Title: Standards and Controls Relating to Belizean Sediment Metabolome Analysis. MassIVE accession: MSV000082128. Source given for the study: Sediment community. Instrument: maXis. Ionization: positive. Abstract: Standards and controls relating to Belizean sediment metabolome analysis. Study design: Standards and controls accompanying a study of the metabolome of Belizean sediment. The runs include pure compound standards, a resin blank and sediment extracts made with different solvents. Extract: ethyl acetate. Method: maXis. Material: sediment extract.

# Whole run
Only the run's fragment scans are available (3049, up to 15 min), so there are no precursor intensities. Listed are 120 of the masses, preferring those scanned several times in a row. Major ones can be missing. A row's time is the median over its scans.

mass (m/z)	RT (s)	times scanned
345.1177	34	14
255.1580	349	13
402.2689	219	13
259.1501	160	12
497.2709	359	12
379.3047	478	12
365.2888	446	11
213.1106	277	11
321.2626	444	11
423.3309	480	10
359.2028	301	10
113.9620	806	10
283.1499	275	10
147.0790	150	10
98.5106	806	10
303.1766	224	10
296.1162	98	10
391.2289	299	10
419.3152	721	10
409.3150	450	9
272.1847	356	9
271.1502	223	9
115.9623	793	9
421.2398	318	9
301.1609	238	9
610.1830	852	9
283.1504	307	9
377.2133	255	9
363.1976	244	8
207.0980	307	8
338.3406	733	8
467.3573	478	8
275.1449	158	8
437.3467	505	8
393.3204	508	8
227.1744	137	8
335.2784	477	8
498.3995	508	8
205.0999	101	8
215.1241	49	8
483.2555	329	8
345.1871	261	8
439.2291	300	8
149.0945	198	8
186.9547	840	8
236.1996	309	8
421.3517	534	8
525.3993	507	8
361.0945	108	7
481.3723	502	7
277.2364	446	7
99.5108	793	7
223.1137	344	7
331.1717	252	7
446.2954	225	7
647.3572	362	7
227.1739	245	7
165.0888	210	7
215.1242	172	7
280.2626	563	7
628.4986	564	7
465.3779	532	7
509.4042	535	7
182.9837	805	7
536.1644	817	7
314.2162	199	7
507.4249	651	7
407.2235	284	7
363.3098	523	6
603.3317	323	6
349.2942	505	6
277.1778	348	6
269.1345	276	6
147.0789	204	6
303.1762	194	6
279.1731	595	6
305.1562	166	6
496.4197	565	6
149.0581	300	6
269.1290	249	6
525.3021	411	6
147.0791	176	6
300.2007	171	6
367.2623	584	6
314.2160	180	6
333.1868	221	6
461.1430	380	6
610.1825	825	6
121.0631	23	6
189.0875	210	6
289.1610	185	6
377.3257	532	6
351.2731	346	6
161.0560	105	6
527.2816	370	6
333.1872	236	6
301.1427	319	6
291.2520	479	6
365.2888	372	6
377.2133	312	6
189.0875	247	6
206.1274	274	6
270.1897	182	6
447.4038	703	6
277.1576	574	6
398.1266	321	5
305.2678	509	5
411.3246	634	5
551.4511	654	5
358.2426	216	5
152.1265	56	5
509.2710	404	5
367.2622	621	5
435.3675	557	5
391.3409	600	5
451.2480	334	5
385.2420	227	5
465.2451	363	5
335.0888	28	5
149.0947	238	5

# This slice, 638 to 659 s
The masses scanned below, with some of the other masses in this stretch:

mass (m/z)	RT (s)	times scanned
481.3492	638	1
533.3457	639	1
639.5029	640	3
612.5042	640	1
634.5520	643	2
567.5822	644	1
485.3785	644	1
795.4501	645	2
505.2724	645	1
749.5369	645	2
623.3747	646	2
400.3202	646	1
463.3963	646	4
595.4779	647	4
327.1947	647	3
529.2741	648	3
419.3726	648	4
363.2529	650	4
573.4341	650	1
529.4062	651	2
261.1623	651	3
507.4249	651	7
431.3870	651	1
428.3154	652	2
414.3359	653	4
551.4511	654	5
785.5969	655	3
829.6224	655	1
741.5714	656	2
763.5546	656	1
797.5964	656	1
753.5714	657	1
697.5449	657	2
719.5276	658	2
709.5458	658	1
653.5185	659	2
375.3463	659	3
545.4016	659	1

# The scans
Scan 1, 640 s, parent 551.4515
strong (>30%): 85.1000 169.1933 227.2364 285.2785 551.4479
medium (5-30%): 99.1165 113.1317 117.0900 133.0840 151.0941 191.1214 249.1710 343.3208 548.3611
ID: The ion is C30H63O8+. (p = 0.94). Class: Organooxygen compounds.
Peak formulas, by exact mass:
- m/z 551.4479 C30H63O8+ (precursor)
- m/z 227.2364 C15H31O+
- m/z 169.1933 C12H25+
- m/z 117.0900 C6H13O2+
- m/z 113.1317 C8H17+
- m/z 99.1165 C7H15+
- m/z 85.1000 C6H13+

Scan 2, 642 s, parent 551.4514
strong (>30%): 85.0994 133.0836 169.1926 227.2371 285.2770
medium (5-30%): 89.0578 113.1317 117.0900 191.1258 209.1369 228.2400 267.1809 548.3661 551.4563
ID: Tentatively CCCCCCCCCCCCOCC(C)OCC(C)OCC(C)OCC(C)OCCOCCOCCO or a related isomer (C30H62O8, [M+H]+).

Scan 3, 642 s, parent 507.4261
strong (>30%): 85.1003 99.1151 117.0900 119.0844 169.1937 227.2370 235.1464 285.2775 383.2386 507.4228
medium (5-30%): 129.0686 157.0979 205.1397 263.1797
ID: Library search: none. No formula scored well. Low-mass fragments fit 169.1937 C12H25+, 129.0686 C10H9+, 119.0844 C9H11+, 117.0900 C6H13O2+, 85.1003 C6H13+.

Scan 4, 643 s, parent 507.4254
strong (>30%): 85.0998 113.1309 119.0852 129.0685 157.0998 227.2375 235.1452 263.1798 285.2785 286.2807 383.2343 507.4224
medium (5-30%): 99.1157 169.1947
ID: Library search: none. No formula scored well. Low-mass fragments fit 157.0998 C12H13+, 129.0685 C10H9+, 119.0852 C9H11+, 99.1157 C7H15+.

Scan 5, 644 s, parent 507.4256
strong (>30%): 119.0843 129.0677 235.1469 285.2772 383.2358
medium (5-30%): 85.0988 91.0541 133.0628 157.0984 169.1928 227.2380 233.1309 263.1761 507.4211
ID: Tentative composition C28H59O7+. A better scan would help confirm this.

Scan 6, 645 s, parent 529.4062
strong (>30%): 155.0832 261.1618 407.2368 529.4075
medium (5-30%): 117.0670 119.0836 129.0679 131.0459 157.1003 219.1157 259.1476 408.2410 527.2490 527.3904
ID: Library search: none. No formula scored well. Low-mass fragments fit 157.1003 C12H13+.

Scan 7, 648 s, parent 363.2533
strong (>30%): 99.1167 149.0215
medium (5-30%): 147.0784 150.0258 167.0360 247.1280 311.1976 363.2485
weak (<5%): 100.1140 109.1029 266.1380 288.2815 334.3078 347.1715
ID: Tentative composition C22H35O4+. A better scan would help confirm this. (p = 0.89).
Peak formulas, by exact mass:
- m/z 363.2485 C22H35O4+ (precursor)
- m/z 311.1976 C21H27O2+
- m/z 149.0215 C8H5O3+
- m/z 99.1167 C7H15+
Ranked candidates for C22H34O4 [M+H]+:
- Diheptyl phthalate, CCCCCCCOC(=O)c1ccccc1C(=O)OCCCCCCC: 7%
- Diisoheptyl phthalate, CC(C)CCCCOC(=O)c1ccccc1C(=O)OCCCCC(C)C: 4%
- not listed: 89%

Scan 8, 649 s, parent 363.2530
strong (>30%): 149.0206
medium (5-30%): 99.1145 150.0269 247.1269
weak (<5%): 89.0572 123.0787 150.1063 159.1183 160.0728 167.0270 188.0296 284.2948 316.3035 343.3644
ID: The ion is C22H35O4+. A better scan would help confirm this. Some main peaks are unassigned, so the spectrum may be mixed.

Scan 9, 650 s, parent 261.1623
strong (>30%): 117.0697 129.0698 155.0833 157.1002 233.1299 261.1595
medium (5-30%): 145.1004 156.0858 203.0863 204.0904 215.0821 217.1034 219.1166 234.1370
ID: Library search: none. No formula scored well. Mass differences fit C2H4 to 233.1299. Low-mass fragments fit 157.1002 C12H13+, 145.1004 C11H13+, 117.0697 C9H9+.

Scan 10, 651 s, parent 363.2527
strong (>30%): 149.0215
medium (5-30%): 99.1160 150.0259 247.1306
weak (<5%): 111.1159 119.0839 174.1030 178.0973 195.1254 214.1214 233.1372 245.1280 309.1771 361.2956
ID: C22H35O4+; most likely C22H34O4 as [M+H]+. No structure assigned. (p = 0.93).
Peak formulas, by exact mass:
- m/z 247.1306 C15H19O3+
- m/z 149.0215 C8H5O3+
- m/z 119.0839 C9H11+
- m/z 99.1160 C7H15+
Ranked candidates for C22H34O4 [M+H]+:
- Diisoheptyl phthalate, CC(C)CCCCOC(=O)c1ccccc1C(=O)OCCCCC(C)C: 24%
- Diheptyl phthalate, CCCCCCCOC(=O)c1ccccc1C(=O)OCCCCCCC: 13%
- bis(4-methylhexyl) benzene-1,2-dicarboxylate, CCC(C)CCCOC(=O)c1ccccc1C(=O)OCCCC(C)CC: 8%
- bis(4,4-dimethylpentyl) benzene-1,2-dicarboxylate, CC(C)(C)CCCOC(=O)c1ccccc1C(=O)OCCCC(C)(C)C: 6%
- bis(2,4-dimethylpentan-3-yl) benzene-1,2-dicarboxylate, CC(C)C(OC(=O)c1ccccc1C(=O)OC(C(C)C)C(C)C)C(C)C: 4%
- not listed: 45%

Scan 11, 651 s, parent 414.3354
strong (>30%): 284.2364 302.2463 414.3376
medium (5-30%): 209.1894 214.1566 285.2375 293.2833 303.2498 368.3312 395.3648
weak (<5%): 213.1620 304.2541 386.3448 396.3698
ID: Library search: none. Tentative formulas, best first: C27H44NO2+, score 0.86. Top candidate: [M+H]+ of C27H43NO2. Assuming C27H44NO2+: peaks explained: 302.2463 C20H32NO+, 284.2364 C20H30N+, 214.1566 C15H20N+, 209.1894 C14H25O+.

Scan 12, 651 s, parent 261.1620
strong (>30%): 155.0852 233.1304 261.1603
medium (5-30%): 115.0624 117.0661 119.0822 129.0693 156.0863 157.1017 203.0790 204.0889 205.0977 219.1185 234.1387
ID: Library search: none. No formula scored well. Mass differences fit C2H4 to 233.1304, C4H8 to 205.0977. Low-mass fragments fit 129.0693 C10H9+.

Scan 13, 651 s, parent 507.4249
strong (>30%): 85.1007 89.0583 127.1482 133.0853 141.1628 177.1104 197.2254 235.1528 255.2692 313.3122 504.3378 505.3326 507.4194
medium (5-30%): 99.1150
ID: Tentative composition C28H59O7+.

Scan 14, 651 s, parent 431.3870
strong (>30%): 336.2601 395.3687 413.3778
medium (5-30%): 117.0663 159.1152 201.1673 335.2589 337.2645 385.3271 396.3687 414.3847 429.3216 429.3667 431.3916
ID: Tentative composition C29H51O2+.

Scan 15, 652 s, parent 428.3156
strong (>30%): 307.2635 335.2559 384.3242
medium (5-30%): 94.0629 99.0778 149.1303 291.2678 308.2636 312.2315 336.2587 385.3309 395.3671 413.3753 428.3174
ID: Tentative composition C27H42NO3+. (p = 0.81).
Peak formulas, by exact mass:
- m/z 428.3174 C27H42NO3+ (precursor)
- m/z 384.3242 C26H42NO+
- m/z 335.2559 C21H35O3+

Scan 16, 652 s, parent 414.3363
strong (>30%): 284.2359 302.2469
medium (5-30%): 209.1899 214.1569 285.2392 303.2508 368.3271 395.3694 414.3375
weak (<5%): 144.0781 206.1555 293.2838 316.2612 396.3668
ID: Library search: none. Tentative formulas, best first: C27H44NO2+, score 0.93. Top candidate: [M+H]+ of C27H43NO2. Assuming C27H44NO2+: assigned product ions: 368.3271 C26H42N+, 302.2469 C20H32NO+, 284.2359 C20H30N+, 214.1569 C15H20N+.

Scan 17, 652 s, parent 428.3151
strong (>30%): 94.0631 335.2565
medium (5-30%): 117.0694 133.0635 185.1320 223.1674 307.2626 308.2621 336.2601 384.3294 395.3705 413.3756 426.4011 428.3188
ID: Tentative composition C27H42NO3+. (p = 0.86).
Peak formulas, by exact mass:
- m/z 335.2565 C21H35O3+
- m/z 223.1674 C14H23O2+
- m/z 185.1320 C14H17+
- m/z 133.0635 C9H9O+
- m/z 117.0694 C9H9+

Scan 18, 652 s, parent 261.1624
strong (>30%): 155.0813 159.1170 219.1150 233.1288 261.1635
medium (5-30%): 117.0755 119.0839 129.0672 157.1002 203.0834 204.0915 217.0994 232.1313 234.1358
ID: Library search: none. No formula scored well. Mass differences fit C2H4 to 233.1288, C3H6 to 219.1150. Low-mass fragments fit 157.1002 C12H13+.

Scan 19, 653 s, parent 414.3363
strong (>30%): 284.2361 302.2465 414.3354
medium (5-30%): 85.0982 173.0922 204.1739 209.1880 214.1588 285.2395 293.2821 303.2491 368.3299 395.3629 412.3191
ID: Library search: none. Tentative formulas, best first: C27H44NO2+, score 0.92. Top candidate: [M+H]+ of C27H43NO2. Assuming C27H44NO2+: fragments: 368.3299 C26H42N+, 302.2465 C20H32NO+, 293.2821 C20H37O+, 284.2361 C20H30N+, 209.1880 C14H25O+, 204.1739 C14H22N+.

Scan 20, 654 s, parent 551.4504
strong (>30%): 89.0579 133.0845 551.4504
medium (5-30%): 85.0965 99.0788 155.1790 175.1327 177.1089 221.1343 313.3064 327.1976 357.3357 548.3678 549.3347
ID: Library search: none. No formula scored well. Low-mass fragments fit 155.1790 C11H23+.

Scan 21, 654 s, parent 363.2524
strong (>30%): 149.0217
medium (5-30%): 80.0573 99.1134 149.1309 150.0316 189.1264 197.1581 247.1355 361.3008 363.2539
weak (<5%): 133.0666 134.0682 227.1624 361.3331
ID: Tentatively Diheptyl phthalate, CCCCCCCOC(=O)c1ccccc1C(=O)OCCCCCCC or a related isomer (C22H34O4, [M+H]+). (p = 0.52). Class: Benzene and substituted derivatives.
Peak formulas, by exact mass:
- m/z 363.2539 C22H35O4+ (precursor)
- m/z 227.1624 C13H23O3+
- m/z 189.1264 C13H17O+
- m/z 149.1309 C11H17+
- m/z 149.0217 C8H5O3+
Ranked candidates for C22H34O4 [M+H]+:
- Diheptyl phthalate, CCCCCCCOC(=O)c1ccccc1C(=O)OCCCCCCC: 9%
- Diisoheptyl phthalate, CC(C)CCCCOC(=O)c1ccccc1C(=O)OCCCCC(C)C: 5%
- not listed: 86%

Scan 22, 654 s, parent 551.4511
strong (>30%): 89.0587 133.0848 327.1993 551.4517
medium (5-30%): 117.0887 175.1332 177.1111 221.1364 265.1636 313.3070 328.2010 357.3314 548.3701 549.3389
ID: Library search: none. Tentative formulas, best first: C30H63O8+, score 0.51. Top candidate: [M+H]+ of C30H62O8. Assuming C30H63O8+: assigned ions: 327.1993 C14H31O8+, 313.3070 C20H41O2+, 265.1636 C12H25O6+.

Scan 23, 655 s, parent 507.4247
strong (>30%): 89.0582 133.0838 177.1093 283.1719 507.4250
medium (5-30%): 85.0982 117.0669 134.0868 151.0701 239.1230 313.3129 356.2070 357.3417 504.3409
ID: C28H59O7+; most likely C28H58O7 as [M+H]+. No structure assigned.

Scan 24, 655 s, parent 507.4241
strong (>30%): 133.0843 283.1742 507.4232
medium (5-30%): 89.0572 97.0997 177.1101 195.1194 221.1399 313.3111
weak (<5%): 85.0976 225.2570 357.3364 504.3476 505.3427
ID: Tentative composition C28H59O7+. A better scan would help confirm this. (p = 0.72).
Peak formulas, by exact mass:
- m/z 507.4232 C28H59O7+ (precursor)
- m/z 283.1742 C12H27O7+
- m/z 225.2570 C16H33+
- m/z 97.0997 C7H13+
Ranked candidates for C28H58O7 [M+H]+:
- CCCCCCCCCCCCCCCCOCCOCCOCCOCCOCCOCCO: 24%
- CC(C)(C)OCCCCCCCCCCCCCCOCCOCCOCCOCCOCCO: 3%
- CCCCCCCCOCCOCCOCCOCCOCCOCCOCCCCCCCC: 3%
- not listed: 70%

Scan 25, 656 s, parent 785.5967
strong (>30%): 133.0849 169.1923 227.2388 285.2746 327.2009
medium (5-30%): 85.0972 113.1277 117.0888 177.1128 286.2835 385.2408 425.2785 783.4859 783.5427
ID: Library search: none. No formula scored well. Low-mass fragments fit 133.0849 C6H13O3+.

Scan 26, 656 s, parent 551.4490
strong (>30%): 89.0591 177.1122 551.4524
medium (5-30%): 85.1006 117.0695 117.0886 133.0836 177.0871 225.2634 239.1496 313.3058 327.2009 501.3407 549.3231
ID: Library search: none. No formula scored well. Low-mass fragments fit 117.0695 C9H9+, 89.0591 C4H9O2+, 85.1006 C6H13+.

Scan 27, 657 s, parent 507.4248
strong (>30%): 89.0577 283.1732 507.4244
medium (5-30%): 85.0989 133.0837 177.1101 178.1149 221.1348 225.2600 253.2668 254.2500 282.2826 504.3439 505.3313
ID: Tentative composition C28H59O7+.

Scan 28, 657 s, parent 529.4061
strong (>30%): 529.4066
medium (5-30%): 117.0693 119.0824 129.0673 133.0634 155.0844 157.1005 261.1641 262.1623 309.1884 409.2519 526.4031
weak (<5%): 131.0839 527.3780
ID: Elutes with scan 23, and the two masses fit one molecule, C28H58O7, as [M+H]+ there and [M+Na]+ here. So this ion is probably C28H58NaO7+.

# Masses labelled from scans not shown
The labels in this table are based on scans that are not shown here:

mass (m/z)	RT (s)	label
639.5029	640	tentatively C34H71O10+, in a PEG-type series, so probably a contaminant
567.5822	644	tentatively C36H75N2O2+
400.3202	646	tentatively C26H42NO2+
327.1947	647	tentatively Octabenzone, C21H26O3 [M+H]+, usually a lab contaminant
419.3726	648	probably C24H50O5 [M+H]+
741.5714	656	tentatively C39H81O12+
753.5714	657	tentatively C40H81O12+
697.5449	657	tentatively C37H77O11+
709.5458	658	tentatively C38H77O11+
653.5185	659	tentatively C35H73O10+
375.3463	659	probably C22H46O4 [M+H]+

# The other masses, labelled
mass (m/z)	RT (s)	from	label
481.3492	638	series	probably an ethoxylated polymer, in a series 44.026 Da apart in neutral mass
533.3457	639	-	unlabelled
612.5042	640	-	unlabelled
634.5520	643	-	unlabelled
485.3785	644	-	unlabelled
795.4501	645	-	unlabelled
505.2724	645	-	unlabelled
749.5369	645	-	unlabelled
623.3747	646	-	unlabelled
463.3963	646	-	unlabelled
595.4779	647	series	probably an ethoxylated polymer, in a series 44.026 Da apart in neutral mass
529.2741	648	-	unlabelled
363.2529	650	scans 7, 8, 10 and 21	tentatively Diheptyl phthalate or an isomer, C22H34O4 [M+H]+, usually a lab contaminant
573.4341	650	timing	probably [M+Na]+ of the molecule that gives 551.4511 (C30H62O8), usually a lab contaminant
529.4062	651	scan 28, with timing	probably [M+Na]+ of the molecule that gives 507.4249 (C28H58O7), in a PEG-type series, so probably a contaminant
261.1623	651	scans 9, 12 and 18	unlabelled
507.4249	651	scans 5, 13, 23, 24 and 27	probably C28H58O7 [M+H]+, in a PEG-type series, so probably a contaminant
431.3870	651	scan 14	tentatively C29H51O2+
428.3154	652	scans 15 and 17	tentatively C27H42NO3+
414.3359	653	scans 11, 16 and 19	unlabelled
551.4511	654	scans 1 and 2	tentatively CCCCCCCCCCCCOCC(C)OCC(C)OCC(C)OCC(C)OCCOCCOCCO or an isomer, C30H62O8 [M+H]+, usually a lab contaminant
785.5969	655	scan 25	unlabelled
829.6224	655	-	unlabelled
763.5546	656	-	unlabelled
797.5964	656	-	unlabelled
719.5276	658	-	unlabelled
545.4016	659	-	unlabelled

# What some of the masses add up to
- At 651 s, 2 masses probably come from one molecule, C28H58O7, in a PEG-type series, so probably a contaminant: 507.4249 [M+H]+ and 529.4062 [M+Na]+.
- At 654 s, 2 masses probably come from one molecule, tentatively CCCCCCCCCCCCOCC(C)OCC(C)OCC(C)OCC(C)OCCOCCOCCO or an isomer (C30H62O8), usually a lab contaminant: 551.4511 [M+H]+ and 573.4341 [M+Na]+.